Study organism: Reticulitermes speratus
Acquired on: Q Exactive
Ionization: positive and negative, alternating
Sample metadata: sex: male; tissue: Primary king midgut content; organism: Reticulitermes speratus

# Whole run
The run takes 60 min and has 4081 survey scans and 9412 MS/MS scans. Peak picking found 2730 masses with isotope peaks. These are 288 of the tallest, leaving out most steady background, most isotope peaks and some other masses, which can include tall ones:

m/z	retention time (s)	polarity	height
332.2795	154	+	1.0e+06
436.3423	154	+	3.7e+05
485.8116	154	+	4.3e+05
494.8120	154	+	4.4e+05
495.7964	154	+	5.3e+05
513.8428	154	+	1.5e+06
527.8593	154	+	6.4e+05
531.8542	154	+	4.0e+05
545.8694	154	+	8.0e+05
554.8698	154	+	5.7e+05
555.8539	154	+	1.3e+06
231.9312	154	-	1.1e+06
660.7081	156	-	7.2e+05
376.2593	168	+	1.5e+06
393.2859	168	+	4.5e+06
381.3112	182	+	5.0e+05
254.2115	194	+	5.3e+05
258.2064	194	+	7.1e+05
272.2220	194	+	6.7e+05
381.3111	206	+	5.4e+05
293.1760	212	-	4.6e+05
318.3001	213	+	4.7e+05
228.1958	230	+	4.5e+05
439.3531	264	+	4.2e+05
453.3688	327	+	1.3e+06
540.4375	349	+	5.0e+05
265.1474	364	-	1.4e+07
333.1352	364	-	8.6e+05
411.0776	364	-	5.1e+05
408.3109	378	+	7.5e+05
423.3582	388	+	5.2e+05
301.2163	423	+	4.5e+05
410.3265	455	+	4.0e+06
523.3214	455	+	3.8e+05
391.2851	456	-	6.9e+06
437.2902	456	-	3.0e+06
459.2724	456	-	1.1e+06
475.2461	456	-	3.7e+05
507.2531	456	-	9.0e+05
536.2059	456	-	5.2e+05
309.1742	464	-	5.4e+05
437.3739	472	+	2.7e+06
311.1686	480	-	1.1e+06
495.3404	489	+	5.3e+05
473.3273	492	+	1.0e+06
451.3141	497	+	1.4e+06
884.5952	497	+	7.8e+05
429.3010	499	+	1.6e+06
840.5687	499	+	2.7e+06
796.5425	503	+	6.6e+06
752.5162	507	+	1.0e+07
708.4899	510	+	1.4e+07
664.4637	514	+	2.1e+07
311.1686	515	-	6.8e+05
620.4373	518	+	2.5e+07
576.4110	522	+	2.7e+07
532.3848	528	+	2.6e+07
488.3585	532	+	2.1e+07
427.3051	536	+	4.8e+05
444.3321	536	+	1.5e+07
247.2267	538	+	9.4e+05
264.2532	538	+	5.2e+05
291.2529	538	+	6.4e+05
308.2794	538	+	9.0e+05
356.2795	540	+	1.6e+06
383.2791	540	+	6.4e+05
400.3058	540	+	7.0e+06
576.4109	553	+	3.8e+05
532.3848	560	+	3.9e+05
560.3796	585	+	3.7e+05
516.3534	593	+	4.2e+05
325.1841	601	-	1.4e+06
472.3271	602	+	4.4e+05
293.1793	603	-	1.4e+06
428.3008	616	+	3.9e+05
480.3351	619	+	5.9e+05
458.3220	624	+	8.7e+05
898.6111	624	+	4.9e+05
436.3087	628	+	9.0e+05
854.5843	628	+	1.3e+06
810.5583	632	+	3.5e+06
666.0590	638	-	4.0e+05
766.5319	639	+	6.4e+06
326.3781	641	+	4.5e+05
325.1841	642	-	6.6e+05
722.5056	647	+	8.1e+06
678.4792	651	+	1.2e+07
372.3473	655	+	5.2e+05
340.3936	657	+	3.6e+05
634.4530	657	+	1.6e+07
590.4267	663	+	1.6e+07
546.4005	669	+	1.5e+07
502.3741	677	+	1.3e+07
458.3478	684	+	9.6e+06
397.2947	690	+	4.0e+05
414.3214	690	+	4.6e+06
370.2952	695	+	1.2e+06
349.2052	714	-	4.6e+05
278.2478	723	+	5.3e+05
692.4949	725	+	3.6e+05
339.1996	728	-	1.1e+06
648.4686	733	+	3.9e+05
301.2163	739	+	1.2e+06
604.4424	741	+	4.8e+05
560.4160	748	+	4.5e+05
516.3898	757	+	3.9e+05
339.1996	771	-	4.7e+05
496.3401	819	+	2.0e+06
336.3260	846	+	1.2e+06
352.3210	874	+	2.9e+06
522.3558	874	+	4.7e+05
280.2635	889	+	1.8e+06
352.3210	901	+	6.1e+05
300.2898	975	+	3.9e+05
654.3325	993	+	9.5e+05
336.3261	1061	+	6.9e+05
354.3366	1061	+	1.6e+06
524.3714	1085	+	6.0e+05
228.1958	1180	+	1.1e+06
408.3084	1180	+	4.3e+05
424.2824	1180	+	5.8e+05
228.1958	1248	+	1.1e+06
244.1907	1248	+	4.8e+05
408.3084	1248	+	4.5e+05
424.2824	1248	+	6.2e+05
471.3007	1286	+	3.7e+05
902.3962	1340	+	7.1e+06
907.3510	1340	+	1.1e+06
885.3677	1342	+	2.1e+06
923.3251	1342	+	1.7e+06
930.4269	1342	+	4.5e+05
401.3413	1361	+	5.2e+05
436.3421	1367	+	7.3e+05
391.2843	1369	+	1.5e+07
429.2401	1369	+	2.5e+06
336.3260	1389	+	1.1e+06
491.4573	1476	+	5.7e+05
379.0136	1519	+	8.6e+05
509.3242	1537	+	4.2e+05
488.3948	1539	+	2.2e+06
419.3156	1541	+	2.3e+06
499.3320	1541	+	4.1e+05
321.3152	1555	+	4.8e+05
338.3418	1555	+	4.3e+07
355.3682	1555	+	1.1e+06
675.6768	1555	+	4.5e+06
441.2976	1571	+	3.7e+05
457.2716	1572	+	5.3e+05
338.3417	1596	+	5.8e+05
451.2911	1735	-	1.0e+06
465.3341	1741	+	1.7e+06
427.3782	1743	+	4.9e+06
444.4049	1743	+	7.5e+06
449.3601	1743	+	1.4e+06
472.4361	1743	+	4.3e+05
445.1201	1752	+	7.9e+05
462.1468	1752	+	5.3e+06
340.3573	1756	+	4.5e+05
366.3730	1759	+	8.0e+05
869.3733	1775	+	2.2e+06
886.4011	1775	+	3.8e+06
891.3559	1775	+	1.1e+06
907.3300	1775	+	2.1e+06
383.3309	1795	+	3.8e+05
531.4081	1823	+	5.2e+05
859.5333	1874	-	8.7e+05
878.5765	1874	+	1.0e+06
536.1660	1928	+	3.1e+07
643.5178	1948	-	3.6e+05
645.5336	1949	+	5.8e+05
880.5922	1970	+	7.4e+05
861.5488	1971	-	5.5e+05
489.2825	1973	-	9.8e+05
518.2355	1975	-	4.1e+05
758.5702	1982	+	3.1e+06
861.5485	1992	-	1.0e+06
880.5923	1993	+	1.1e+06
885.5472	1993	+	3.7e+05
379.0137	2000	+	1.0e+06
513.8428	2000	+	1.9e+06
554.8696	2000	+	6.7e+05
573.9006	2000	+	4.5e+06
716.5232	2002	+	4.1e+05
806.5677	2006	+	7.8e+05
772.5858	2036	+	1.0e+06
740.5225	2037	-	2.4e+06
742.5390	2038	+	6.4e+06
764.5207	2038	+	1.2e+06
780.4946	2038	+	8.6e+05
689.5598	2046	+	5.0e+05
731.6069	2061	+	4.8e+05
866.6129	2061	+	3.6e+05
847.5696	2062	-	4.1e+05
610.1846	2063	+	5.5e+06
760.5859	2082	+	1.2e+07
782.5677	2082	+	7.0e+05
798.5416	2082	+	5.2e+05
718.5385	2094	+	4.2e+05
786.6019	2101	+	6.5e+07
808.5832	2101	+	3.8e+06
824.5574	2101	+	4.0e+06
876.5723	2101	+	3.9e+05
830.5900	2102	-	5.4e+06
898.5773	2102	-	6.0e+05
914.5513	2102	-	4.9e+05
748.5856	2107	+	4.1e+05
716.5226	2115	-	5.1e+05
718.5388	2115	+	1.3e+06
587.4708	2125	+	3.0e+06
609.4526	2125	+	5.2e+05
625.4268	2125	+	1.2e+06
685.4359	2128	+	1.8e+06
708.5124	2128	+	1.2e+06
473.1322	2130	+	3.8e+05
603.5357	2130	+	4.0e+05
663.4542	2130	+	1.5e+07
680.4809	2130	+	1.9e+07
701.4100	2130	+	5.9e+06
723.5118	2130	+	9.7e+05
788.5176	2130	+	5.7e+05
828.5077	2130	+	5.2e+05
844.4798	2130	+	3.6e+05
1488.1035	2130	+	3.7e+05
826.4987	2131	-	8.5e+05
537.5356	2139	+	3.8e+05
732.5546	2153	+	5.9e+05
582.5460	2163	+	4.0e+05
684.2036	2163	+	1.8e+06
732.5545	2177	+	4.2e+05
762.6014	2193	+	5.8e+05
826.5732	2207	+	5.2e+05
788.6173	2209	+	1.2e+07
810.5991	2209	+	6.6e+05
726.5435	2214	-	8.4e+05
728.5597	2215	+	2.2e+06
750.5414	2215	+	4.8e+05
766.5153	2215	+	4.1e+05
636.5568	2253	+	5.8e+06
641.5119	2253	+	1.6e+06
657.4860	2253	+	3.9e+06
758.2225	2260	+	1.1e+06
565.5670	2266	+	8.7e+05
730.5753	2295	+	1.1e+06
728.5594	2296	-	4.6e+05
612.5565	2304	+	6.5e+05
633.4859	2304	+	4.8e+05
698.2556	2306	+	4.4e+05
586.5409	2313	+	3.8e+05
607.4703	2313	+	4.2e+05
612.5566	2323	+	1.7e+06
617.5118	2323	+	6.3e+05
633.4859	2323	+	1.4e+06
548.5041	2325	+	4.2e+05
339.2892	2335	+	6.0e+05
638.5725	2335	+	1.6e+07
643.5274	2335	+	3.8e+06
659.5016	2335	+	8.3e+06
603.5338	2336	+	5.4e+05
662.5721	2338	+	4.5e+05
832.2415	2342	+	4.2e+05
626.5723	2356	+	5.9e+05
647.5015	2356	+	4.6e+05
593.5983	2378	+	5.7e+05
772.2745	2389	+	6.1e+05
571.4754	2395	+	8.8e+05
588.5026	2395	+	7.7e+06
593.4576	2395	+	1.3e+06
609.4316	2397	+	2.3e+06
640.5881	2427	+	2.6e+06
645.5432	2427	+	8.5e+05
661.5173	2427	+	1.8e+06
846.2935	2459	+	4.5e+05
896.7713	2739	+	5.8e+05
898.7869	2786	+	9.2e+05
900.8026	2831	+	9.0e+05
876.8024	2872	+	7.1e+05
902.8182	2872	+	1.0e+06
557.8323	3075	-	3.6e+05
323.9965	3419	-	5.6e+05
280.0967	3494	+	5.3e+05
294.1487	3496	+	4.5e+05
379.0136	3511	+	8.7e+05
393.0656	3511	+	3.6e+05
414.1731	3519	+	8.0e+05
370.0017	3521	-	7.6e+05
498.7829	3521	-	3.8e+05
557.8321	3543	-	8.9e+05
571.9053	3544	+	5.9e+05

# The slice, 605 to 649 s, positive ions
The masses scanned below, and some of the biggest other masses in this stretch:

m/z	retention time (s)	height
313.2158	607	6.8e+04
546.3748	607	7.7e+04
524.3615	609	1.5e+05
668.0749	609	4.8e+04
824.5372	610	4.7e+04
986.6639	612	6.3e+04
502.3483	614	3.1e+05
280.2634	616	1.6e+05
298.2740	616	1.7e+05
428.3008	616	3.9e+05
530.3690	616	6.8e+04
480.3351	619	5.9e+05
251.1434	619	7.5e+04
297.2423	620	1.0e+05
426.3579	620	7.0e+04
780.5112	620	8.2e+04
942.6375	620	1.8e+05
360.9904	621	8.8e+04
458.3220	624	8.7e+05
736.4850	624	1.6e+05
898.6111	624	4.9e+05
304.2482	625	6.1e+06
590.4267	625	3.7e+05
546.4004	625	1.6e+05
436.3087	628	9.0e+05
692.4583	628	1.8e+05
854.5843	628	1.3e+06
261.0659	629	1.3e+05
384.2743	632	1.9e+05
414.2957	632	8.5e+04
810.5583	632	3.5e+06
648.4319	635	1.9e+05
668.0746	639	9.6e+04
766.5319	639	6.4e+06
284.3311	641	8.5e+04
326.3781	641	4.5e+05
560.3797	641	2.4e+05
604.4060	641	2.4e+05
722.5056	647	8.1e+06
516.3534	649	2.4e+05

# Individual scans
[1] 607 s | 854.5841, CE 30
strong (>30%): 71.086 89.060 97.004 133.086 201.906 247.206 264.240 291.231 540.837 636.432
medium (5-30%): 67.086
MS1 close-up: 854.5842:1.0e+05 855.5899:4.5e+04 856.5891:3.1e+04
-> Tentatively CCCCCCCCCc1ccc(OCCOCCOCCOCCOCCOCCOCCOCCOCCOCCOCCOCCOCCOCCO)cc1 (C43H80O15, [M+NH4]+). Confidence 0.54. Likely class: Phenol ethers.
Ranked candidates for C43H80O15 [M+NH4]+:
CCCCCCCCCc1ccc(OCCOCCOCCOCCOCCOCCOCCOCCOCCOCCOCCOCCOCCOCCO)cc1 54%
something else 46%
Peaks:
71.086 = C5H11+
89.060 = C4H9O2+
133.086 = C6H13O3+
247.206 = C17H27O+

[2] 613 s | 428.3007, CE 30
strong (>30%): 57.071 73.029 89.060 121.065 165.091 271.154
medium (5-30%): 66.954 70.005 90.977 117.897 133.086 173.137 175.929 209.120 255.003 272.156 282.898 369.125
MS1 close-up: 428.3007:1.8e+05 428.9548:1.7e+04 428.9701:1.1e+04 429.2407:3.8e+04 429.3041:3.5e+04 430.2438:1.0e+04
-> C23H42NO6+; most likely C23H38O6 as [M+NH4]+. No structure assigned. Confidence 0.87.
Peaks:
57.071 = C4H9+
73.029 = C3H5O2+
121.065 = C8H9O+
165.091 = C10H13O2+
209.120 = C15H15N+•
271.154 = C14H23O5+

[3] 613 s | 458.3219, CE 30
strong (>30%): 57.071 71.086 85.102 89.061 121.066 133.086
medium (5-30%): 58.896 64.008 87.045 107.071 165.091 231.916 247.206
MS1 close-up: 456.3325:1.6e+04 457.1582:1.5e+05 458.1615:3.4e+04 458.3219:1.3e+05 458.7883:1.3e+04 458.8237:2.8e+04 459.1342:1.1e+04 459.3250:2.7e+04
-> Reads as multiply charged ion. Another ion of the same compound would help confirm this. Confidence 0.90.

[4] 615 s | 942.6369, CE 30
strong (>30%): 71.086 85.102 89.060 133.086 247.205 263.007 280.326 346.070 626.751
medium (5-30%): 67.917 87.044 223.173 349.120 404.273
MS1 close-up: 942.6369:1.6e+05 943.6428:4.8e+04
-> Formula: undetermined. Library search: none.

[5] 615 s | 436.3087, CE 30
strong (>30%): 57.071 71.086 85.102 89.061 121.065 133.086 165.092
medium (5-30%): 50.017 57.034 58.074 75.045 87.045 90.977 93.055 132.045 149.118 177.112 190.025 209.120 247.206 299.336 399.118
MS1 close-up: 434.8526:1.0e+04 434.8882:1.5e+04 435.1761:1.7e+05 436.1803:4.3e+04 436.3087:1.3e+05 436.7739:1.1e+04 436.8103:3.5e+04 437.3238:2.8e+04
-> Formula: undetermined. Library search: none.

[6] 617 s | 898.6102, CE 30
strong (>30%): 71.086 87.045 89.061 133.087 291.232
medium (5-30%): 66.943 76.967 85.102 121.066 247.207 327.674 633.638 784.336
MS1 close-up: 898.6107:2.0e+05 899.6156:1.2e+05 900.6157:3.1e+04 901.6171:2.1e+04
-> Tentatively CCCCCCCCCc1ccc(OCCOCCOCCOCCOCCOCCOCCOCCOCCOCCOCCOCCOCCOCCOCCO)cc1 or a related isomer (C45H84O16, [M+NH4]+). Confidence 0.52. Likely class: Phenol ethers.
Ranked candidates for C45H84O16 [M+NH4]+:
CCCCCCCCCc1ccc(OCCOCCOCCOCCOCCOCCOCCOCCOCCOCCOCCOCCOCCOCCOCCO)cc1 38%
CCCCCCCCCc1ccccc1OCCOCCOCCOCCOCCOCCOCCOCCOCCOCCOCCOCCOCCOCCOCCO 6%
CCC(C)CCC(CC)c1ccc(OCCOCCOCCOCCOCCOCCOCCOCCOCCOCCOCCOCCOCCOCCOCCO)cc1 4%
CCCCCCC(C)(C)c1ccc(OCCOCCOCCOCCOCCOCCOCCOCCOCCOCCOCCOCCOCCOCCOCCO)cc1 4%
CCCCCC(C)(CC)c1ccc(OCCOCCOCCOCCOCCOCCOCCOCCOCCOCCOCCOCCOCCOCCOCCO)cc1 3%
something else 45%
Peaks:
71.086 = C5H11+
85.102 = C6H13+
87.045 = C4H7O2+
89.061 = C4H9O2+
121.066 = C8H9O+
133.087 = C6H13O3+
247.207 = C17H27O+
291.232 = C19H31O2+

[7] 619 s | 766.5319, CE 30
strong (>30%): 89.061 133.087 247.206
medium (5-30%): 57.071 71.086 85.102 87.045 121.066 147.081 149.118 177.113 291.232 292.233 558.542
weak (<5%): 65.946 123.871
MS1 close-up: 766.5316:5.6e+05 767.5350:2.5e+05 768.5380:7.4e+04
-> Tentatively CCCCCCCCCc1ccc(OCCOCCOCCOCCOCCOCCOCCOCCOCCOCCOCCOCCO)cc1 or a related isomer (C39H72O13, [M+NH4]+). Confidence 0.53.
Ranked candidates for C39H72O13 [M+NH4]+:
CCCCCCCCCc1ccc(OCCOCCOCCOCCOCCOCCOCCOCCOCCOCCOCCOCCO)cc1 18%
CCCCCCC(C)(C)c1ccc(OCCOCCOCCOCCOCCOCCOCCOCCOCCOCCOCCOCCO)cc1 10%
CCC(C)CCC(CC)c1ccc(OCCOCCOCCOCCOCCOCCOCCOCCOCCOCCOCCOCCO)cc1 6%
CCCCC(CCCC)c1ccc(OCCOCCOCCOCCOCCOCCOCCOCCOCCOCCOCCOCCO)cc1 3%
something else 63%
Peaks:
57.071 = C4H9+
71.086 = C5H11+
85.102 = C6H13+
87.045 = C4H7O2+
89.061 = C4H9O2+
121.066 = C8H9O+
133.087 = C6H13O3+
147.081 = C10H11O+
149.118 = C7H17O3+
177.113 = C8H17O4+
247.206 = C17H27O+
291.232 = C19H31O2+

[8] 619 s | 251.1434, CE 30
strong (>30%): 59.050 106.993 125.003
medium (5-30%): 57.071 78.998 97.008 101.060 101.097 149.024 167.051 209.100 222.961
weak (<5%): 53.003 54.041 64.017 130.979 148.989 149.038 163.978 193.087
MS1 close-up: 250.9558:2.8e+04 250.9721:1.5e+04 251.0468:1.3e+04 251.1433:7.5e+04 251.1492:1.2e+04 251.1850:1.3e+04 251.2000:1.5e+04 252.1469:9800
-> Formula: undetermined. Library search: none. The spectrum may be mixed.

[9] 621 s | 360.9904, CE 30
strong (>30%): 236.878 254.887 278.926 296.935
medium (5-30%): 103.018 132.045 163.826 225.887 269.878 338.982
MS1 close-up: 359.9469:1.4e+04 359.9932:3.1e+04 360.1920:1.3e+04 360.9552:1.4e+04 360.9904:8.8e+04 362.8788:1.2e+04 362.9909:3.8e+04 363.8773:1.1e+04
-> Reads as inorganic or metal-containing ion. Confidence 0.80.

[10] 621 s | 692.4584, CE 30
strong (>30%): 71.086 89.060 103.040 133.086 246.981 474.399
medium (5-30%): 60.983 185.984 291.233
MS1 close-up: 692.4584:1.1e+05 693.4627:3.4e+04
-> Best ion formula, uncertain: C35H66NO12+. The call may need more than this one scan. Confidence 0.74.
Peaks:
71.086 = C5H11+
89.060 = C4H9O2+
103.040 = C4H7O3+
133.086 = C6H13O3+
291.233 = C19H31O2+

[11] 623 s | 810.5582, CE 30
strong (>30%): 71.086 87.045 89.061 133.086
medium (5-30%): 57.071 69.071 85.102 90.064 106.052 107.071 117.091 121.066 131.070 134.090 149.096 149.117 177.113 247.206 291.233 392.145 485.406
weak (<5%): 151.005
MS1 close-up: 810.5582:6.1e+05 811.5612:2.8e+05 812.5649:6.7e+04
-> C41H80NO14+; most likely C41H76O14 as [M+NH4]+. No structure assigned. Confidence 0.92. Likely class: Phenol ethers.
Ranked candidates for C41H76O14 [M+NH4]+:
CCCCCCCCCc1ccc(OCCOCCOCCOCCOCCOCCOCCOCCOCCOCCOCCOCCOCCO)cc1 46%
CCCCCCC(C)(C)c1ccc(OCCOCCOCCOCCOCCOCCOCCOCCOCCOCCOCCOCCOCCO)cc1 7%
CCC(C)CCC(CC)c1ccc(OCCOCCOCCOCCOCCOCCOCCOCCOCCOCCOCCOCCOCCO)cc1 5%
CCCCCC(C)(CC)c1ccc(OCCOCCOCCOCCOCCOCCOCCOCCOCCOCCOCCOCCOCCO)cc1 4%
something else 38%
Peaks:
57.071 = C4H9+
69.071 = C5H9+
71.086 = C5H11+
85.102 = C6H13+
87.045 = C4H7O2+
89.061 = C4H9O2+
107.071 = C4H11O3+
117.091 = C6H13O2+
121.066 = C8H9O+
131.070 = C6H11O3+
133.086 = C6H13O3+
149.096 = C10H13O+
149.117 = C7H17O3+
177.113 = C8H17O4+
247.206 = C17H27O+
291.233 = C19H31O2+

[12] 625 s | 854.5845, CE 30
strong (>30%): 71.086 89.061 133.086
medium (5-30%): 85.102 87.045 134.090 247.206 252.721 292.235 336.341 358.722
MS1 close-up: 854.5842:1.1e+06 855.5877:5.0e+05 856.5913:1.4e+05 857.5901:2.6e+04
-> Tentatively CCCCCCCCCc1ccc(OCCOCCOCCOCCOCCOCCOCCOCCOCCOCCOCCOCCOCCOCCO)cc1 or a related isomer (C43H80O15, [M+NH4]+). Confidence 0.52.
Ranked candidates for C43H80O15 [M+NH4]+:
CCCCCCCCCc1ccc(OCCOCCOCCOCCOCCOCCOCCOCCOCCOCCOCCOCCOCCOCCO)cc1 32%
CCC(C)CCC(CC)c1ccc(OCCOCCOCCOCCOCCOCCOCCOCCOCCOCCOCCOCCOCCOCCO)cc1 6%
CCCCCCC(C)(C)c1ccc(OCCOCCOCCOCCOCCOCCOCCOCCOCCOCCOCCOCCOCCOCCO)cc1 4%
something else 58%
Peaks:
71.086 = C5H11+
85.102 = C6H13+
87.045 = C4H7O2+
89.061 = C4H9O2+
133.086 = C6H13O3+
247.206 = C17H27O+

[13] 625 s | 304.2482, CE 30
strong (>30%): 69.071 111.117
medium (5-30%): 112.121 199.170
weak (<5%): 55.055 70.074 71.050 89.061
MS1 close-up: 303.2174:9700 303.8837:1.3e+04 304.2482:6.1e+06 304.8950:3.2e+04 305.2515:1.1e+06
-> [M+NH4]+ of C16H30O4, probably 2,2,4-Trimethyl-1,3-pentadienol diisobutyrate, CC(C)C(=O)OCC(C)(C)C(OC(=O)C(C)C)C(C)C. Confidence 0.87. Likely class: Carboxylic acids and derivatives.
Ranked candidates for C16H30O4 [M+NH4]+:
2,2,4-Trimethyl-1,3-pentadienol diisobutyrate, CC(C)C(=O)OCC(C)(C)C(OC(=O)C(C)C)C(C)C 87%
(3-butanoyloxy-2,2,4-trimethylpentyl) butanoate, CCCC(=O)OCC(C)(C)C(OC(=O)CCC)C(C)C 4%
something else 9%
Peaks:
69.071 = C5H9+
111.117 = C8H15+
199.170 = C12H23O2+

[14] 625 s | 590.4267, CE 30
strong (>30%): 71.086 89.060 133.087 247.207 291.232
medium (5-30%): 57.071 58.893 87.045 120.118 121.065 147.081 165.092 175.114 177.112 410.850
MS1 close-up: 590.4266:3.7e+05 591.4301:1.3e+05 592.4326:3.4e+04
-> Tentatively CCCCCCCCCc1ccc(OCCOCCOCCOCCOCCOCCOCCOCCO)cc1 or a related isomer (C31H56O9, [M+NH4]+). Confidence 0.53. Likely class: Phenol ethers.
Ranked candidates for C31H56O9 [M+NH4]+:
CCCCCCCCCc1ccc(OCCOCCOCCOCCOCCOCCOCCOCCO)cc1 33%
CCCCCCC(C)(C)c1ccc(OCCOCCOCCOCCOCCOCCOCCOCCO)cc1 7%
CCC(C)CCC(CC)c1ccc(OCCOCCOCCOCCOCCOCCOCCOCCO)cc1 3%
something else 57%
Peaks:
57.071 = C4H9+
71.086 = C5H11+
87.045 = C4H7O2+
121.065 = C8H9O+
147.081 = C10H11O+
165.092 = C10H13O2+
247.207 = C17H27O+
291.232 = C19H31O2+

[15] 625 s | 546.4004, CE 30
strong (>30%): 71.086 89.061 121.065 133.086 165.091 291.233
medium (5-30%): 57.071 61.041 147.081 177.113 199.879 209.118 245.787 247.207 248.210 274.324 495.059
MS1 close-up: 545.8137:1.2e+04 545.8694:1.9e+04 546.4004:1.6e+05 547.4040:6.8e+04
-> Tentatively CCCCCCCCCc1ccc(OCCOCCOCCOCCOCCOCCOCCO)cc1 or a related isomer (C29H52O8, [M+NH4]+). Confidence 0.53. Likely class: Phenol ethers.
Ranked candidates for C29H52O8 [M+NH4]+:
CCCCCCCCCc1ccc(OCCOCCOCCOCCOCCOCCOCCO)cc1 30%
CCCCCCC(C)(C)c1ccc(OCCOCCOCCOCCOCCOCCOCCO)cc1 6%
CCC(C)CCC(CC)c1ccc(OCCOCCOCCOCCOCCOCCOCCO)cc1 5%
CC(C)CCCCCCc1ccc(OCCOCCOCCOCCOCCOCCOCCO)cc1 3%
something else 56%
Peaks:
57.071 = C4H9+
71.086 = C5H11+
121.065 = C8H9O+
147.081 = C10H11O+
165.091 = C10H13O2+
209.118 = C12H17O3+
247.207 = C17H27O+
291.233 = C19H31O2+

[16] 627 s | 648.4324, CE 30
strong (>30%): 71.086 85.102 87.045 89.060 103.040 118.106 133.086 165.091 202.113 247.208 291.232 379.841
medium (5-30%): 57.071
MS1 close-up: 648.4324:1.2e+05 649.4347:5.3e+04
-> Best ion formula, uncertain: C33H62NO11+. Confidence 0.71.
Peaks:
57.071 = C4H9+
71.086 = C5H11+
85.102 = C6H13+
87.045 = C4H7O2+
89.060 = C4H9O2+
103.040 = C4H7O3+
133.086 = C6H13O3+
165.091 = C10H13O2+
291.232 = C19H31O2+

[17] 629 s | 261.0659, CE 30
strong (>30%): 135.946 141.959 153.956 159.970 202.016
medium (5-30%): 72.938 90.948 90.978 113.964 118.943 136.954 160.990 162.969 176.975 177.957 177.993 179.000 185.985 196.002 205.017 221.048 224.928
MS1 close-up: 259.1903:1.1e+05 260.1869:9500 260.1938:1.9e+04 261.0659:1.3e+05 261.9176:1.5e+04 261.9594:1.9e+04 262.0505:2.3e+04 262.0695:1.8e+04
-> Probably not a sample metabolite as such: iron adduct ion, FeC9H19NO4+. Confidence 0.83.

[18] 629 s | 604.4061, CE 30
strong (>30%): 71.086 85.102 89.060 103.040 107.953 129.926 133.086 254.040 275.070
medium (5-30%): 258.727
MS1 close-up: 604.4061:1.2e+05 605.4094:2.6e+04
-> Best ion formula, uncertain: C31H58NO10+.
Peaks:
71.086 = C5H11+
85.102 = C6H13+
89.060 = C4H9O2+
103.040 = C4H7O3+
133.086 = C6H13O3+

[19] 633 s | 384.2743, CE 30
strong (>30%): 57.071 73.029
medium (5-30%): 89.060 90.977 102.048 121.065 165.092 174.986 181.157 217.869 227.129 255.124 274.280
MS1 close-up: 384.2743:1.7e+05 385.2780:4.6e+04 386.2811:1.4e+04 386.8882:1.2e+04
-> Formula: undetermined. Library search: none.

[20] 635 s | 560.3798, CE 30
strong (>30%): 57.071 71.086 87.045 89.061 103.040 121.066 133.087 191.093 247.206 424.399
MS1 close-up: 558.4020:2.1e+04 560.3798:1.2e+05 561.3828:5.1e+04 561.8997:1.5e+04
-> Best ion formula, uncertain: C29H54NO9+. The call may need more than this one scan. Confidence 0.82.
Ranked candidates for C29H50O9 [M+NH4]+:
CCCCCCCCCc1ccc(OCCOCCOCCOCCOCCOCCOCC(=O)O)cc1 19%
CCC(C)CCC(CC)c1ccc(OCCOCCOCCOCCOCCOCCOCC(=O)O)cc1 7%
something else 74%
Peaks:
57.071 = C4H9+
71.086 = C5H11+
87.045 = C4H7O2+
89.061 = C4H9O2+
103.040 = C4H7O3+
121.066 = C8H9O+
133.087 = C6H13O3+
191.093 = C8H15O5+
247.206 = C17H27O+

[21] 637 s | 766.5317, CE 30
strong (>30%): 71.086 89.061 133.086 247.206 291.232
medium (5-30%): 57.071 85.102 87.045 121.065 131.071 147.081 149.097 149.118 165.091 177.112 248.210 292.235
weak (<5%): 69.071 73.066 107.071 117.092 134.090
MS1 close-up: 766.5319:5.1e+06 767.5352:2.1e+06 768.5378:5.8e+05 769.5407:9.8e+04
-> Tentatively CCCCCCCCCc1ccc(OCCOCCOCCOCCOCCOCCOCCOCCOCCOCCOCCOCCO)cc1 or a related isomer (C39H72O13, [M+NH4]+). Confidence 0.52.
Ranked candidates for C39H72O13 [M+NH4]+:
CCCCCCCCCc1ccc(OCCOCCOCCOCCOCCOCCOCCOCCOCCOCCOCCOCCO)cc1 33%
CCCCCCC(C)(C)c1ccc(OCCOCCOCCOCCOCCOCCOCCOCCOCCOCCOCCOCCO)cc1 4%
something else 63%
Peaks:
57.071 = C4H9+
71.086 = C5H11+
85.102 = C6H13+
87.045 = C4H7O2+
89.061 = C4H9O2+
121.065 = C8H9O+
131.071 = C6H11O3+
133.086 = C6H13O3+
147.081 = C10H11O+
149.097 = C10H13O+
149.118 = C7H17O3+
165.091 = C10H13O2+
177.112 = C8H17O4+
247.206 = C17H27O+
291.232 = C19H31O2+

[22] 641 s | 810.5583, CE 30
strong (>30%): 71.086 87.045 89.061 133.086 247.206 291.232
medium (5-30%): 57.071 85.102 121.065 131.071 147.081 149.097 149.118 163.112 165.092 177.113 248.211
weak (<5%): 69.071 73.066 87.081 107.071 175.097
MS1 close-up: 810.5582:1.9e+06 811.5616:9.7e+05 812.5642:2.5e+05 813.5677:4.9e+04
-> Tentatively CCCCCCCCCc1ccc(OCCOCCOCCOCCOCCOCCOCCOCCOCCOCCOCCOCCOCCO)cc1 or a related isomer (C41H76O14, [M+NH4]+). Confidence 0.52.
Ranked candidates for C41H76O14 [M+NH4]+:
CCCCCCCCCc1ccc(OCCOCCOCCOCCOCCOCCOCCOCCOCCOCCOCCOCCOCCO)cc1 23%
CCCCCCC(C)(C)c1ccc(OCCOCCOCCOCCOCCOCCOCCOCCOCCOCCOCCOCCOCCO)cc1 5%
CCC(C)CCC(CC)c1ccc(OCCOCCOCCOCCOCCOCCOCCOCCOCCOCCOCCOCCOCCO)cc1 5%
CCCCCC(C)(CC)c1ccc(OCCOCCOCCOCCOCCOCCOCCOCCOCCOCCOCCOCCOCCO)cc1 3%
something else 64%
Peaks:
57.071 = C4H9+
69.071 = C5H9+
71.086 = C5H11+
73.066 = C4H9O+
85.102 = C6H13+
87.045 = C4H7O2+
87.081 = C5H11O+
89.061 = C4H9O2+
107.071 = C4H11O3+
121.065 = C8H9O+
131.071 = C6H11O3+
133.086 = C6H13O3+
147.081 = C10H11O+
149.097 = C10H13O+
149.118 = C7H17O3+
163.112 = C11H15O+
165.092 = C10H13O2+
175.097 = C8H15O4+
177.113 = C8H17O4+
247.206 = C17H27O+
291.232 = C19H31O2+

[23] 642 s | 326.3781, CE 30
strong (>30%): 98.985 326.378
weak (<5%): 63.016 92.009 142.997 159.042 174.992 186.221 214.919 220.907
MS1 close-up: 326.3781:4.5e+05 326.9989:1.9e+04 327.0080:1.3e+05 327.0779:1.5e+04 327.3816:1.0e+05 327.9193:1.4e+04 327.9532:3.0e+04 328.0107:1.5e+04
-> Best ion formula, uncertain: C22H48N+.

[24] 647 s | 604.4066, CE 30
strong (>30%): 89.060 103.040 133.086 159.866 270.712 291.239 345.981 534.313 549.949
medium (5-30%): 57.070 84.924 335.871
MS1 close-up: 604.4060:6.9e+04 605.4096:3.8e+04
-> Formula: undetermined. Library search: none.

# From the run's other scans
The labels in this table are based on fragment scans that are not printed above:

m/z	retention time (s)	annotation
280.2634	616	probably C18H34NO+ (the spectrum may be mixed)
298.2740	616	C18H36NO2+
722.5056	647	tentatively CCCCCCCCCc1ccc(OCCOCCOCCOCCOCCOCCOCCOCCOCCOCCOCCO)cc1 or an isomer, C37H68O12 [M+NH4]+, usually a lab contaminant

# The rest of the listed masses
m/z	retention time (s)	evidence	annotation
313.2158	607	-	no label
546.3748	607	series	likely an ethoxylated polymer, one of a series 44.026 Da apart in neutral mass
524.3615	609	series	likely an ethoxylated polymer, one of a series 44.026 Da apart in neutral mass
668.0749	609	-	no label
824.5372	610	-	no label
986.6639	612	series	likely an ethoxylated polymer, one of a series 44.026 Da apart in neutral mass
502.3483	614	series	likely an ethoxylated polymer, one of a series 44.026 Da apart in neutral mass
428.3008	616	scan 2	probably C23H38O6 [M+NH4]+, in a PEG-type series, so probably a contaminant
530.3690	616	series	likely an ethoxylated polymer, one of a series 44.026 Da apart in neutral mass
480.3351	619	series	likely an ethoxylated polymer, one of a series 44.026 Da apart in neutral mass
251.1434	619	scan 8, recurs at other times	no label (perhaps background, or a peak's tail)
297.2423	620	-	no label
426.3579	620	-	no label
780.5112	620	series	likely an ethoxylated polymer, one of a series 44.026 Da apart in neutral mass
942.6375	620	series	likely an ethoxylated polymer, one of a series 44.026 Da apart in neutral mass
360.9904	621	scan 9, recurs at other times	probably an inorganic or metal-containing ion (perhaps background, or a peak's tail)
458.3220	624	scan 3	probably a multiply charged ion, in a PEG-type series, so probably a contaminant
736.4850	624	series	likely an ethoxylated polymer, one of a series 44.026 Da apart in neutral mass
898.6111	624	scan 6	tentatively CCCCCCCCCc1ccc(OCCOCCOCCOCCOCCOCCOCCOCCOCCOCCOCCOCCOCCOCCOCCO)cc1 or an isomer, C45H84O16 [M+NH4]+, usually a lab contaminant
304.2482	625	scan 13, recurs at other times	likely 2,2,4-Trimethyl-1,3-pentadienol diisobutyrate, C16H30O4 [M+NH4]+, usually a lab contaminant (perhaps background, or a peak's tail)
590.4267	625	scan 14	tentatively CCCCCCCCCc1ccc(OCCOCCOCCOCCOCCOCCOCCOCCO)cc1 or an isomer, C31H56O9 [M+NH4]+, usually a lab contaminant
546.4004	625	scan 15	tentatively CCCCCCCCCc1ccc(OCCOCCOCCOCCOCCOCCOCCO)cc1 or an isomer, C29H52O8 [M+NH4]+, usually a lab contaminant
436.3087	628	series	likely an ethoxylated polymer, one of a series 44.026 Da apart in neutral mass
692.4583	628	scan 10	tentatively C35H66NO12+, in a PEG-type series, so probably a contaminant
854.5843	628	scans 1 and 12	tentatively CCCCCCCCCc1ccc(OCCOCCOCCOCCOCCOCCOCCOCCOCCOCCOCCOCCOCCOCCO)cc1, C43H80O15 [M+NH4]+, usually a lab contaminant
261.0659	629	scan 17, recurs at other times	probably an iron adduct ion (perhaps background, or a peak's tail)
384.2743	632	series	likely an ethoxylated polymer, one of a series 44.026 Da apart in neutral mass
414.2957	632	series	likely an ethoxylated polymer, one of a series 44.026 Da apart in neutral mass
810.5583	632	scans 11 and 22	tentatively CCCCCCCCCc1ccc(OCCOCCOCCOCCOCCOCCOCCOCCOCCOCCOCCOCCOCCO)cc1 or an isomer, C41H76O14 [M+NH4]+, usually a lab contaminant
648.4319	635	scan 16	tentatively C33H62NO11+, in a PEG-type series, so probably a contaminant
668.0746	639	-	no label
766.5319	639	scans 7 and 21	tentatively CCCCCCCCCc1ccc(OCCOCCOCCOCCOCCOCCOCCOCCOCCOCCOCCOCCO)cc1 or an isomer, C39H72O13 [M+NH4]+, usually a lab contaminant
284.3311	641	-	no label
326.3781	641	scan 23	tentatively C22H48N+
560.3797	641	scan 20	tentatively C29H54NO9+, in a PEG-type series, so probably a contaminant
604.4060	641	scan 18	tentatively C31H58NO10+, in a PEG-type series, so probably a contaminant
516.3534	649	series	likely an ethoxylated polymer, one of a series 44.026 Da apart in neutral mass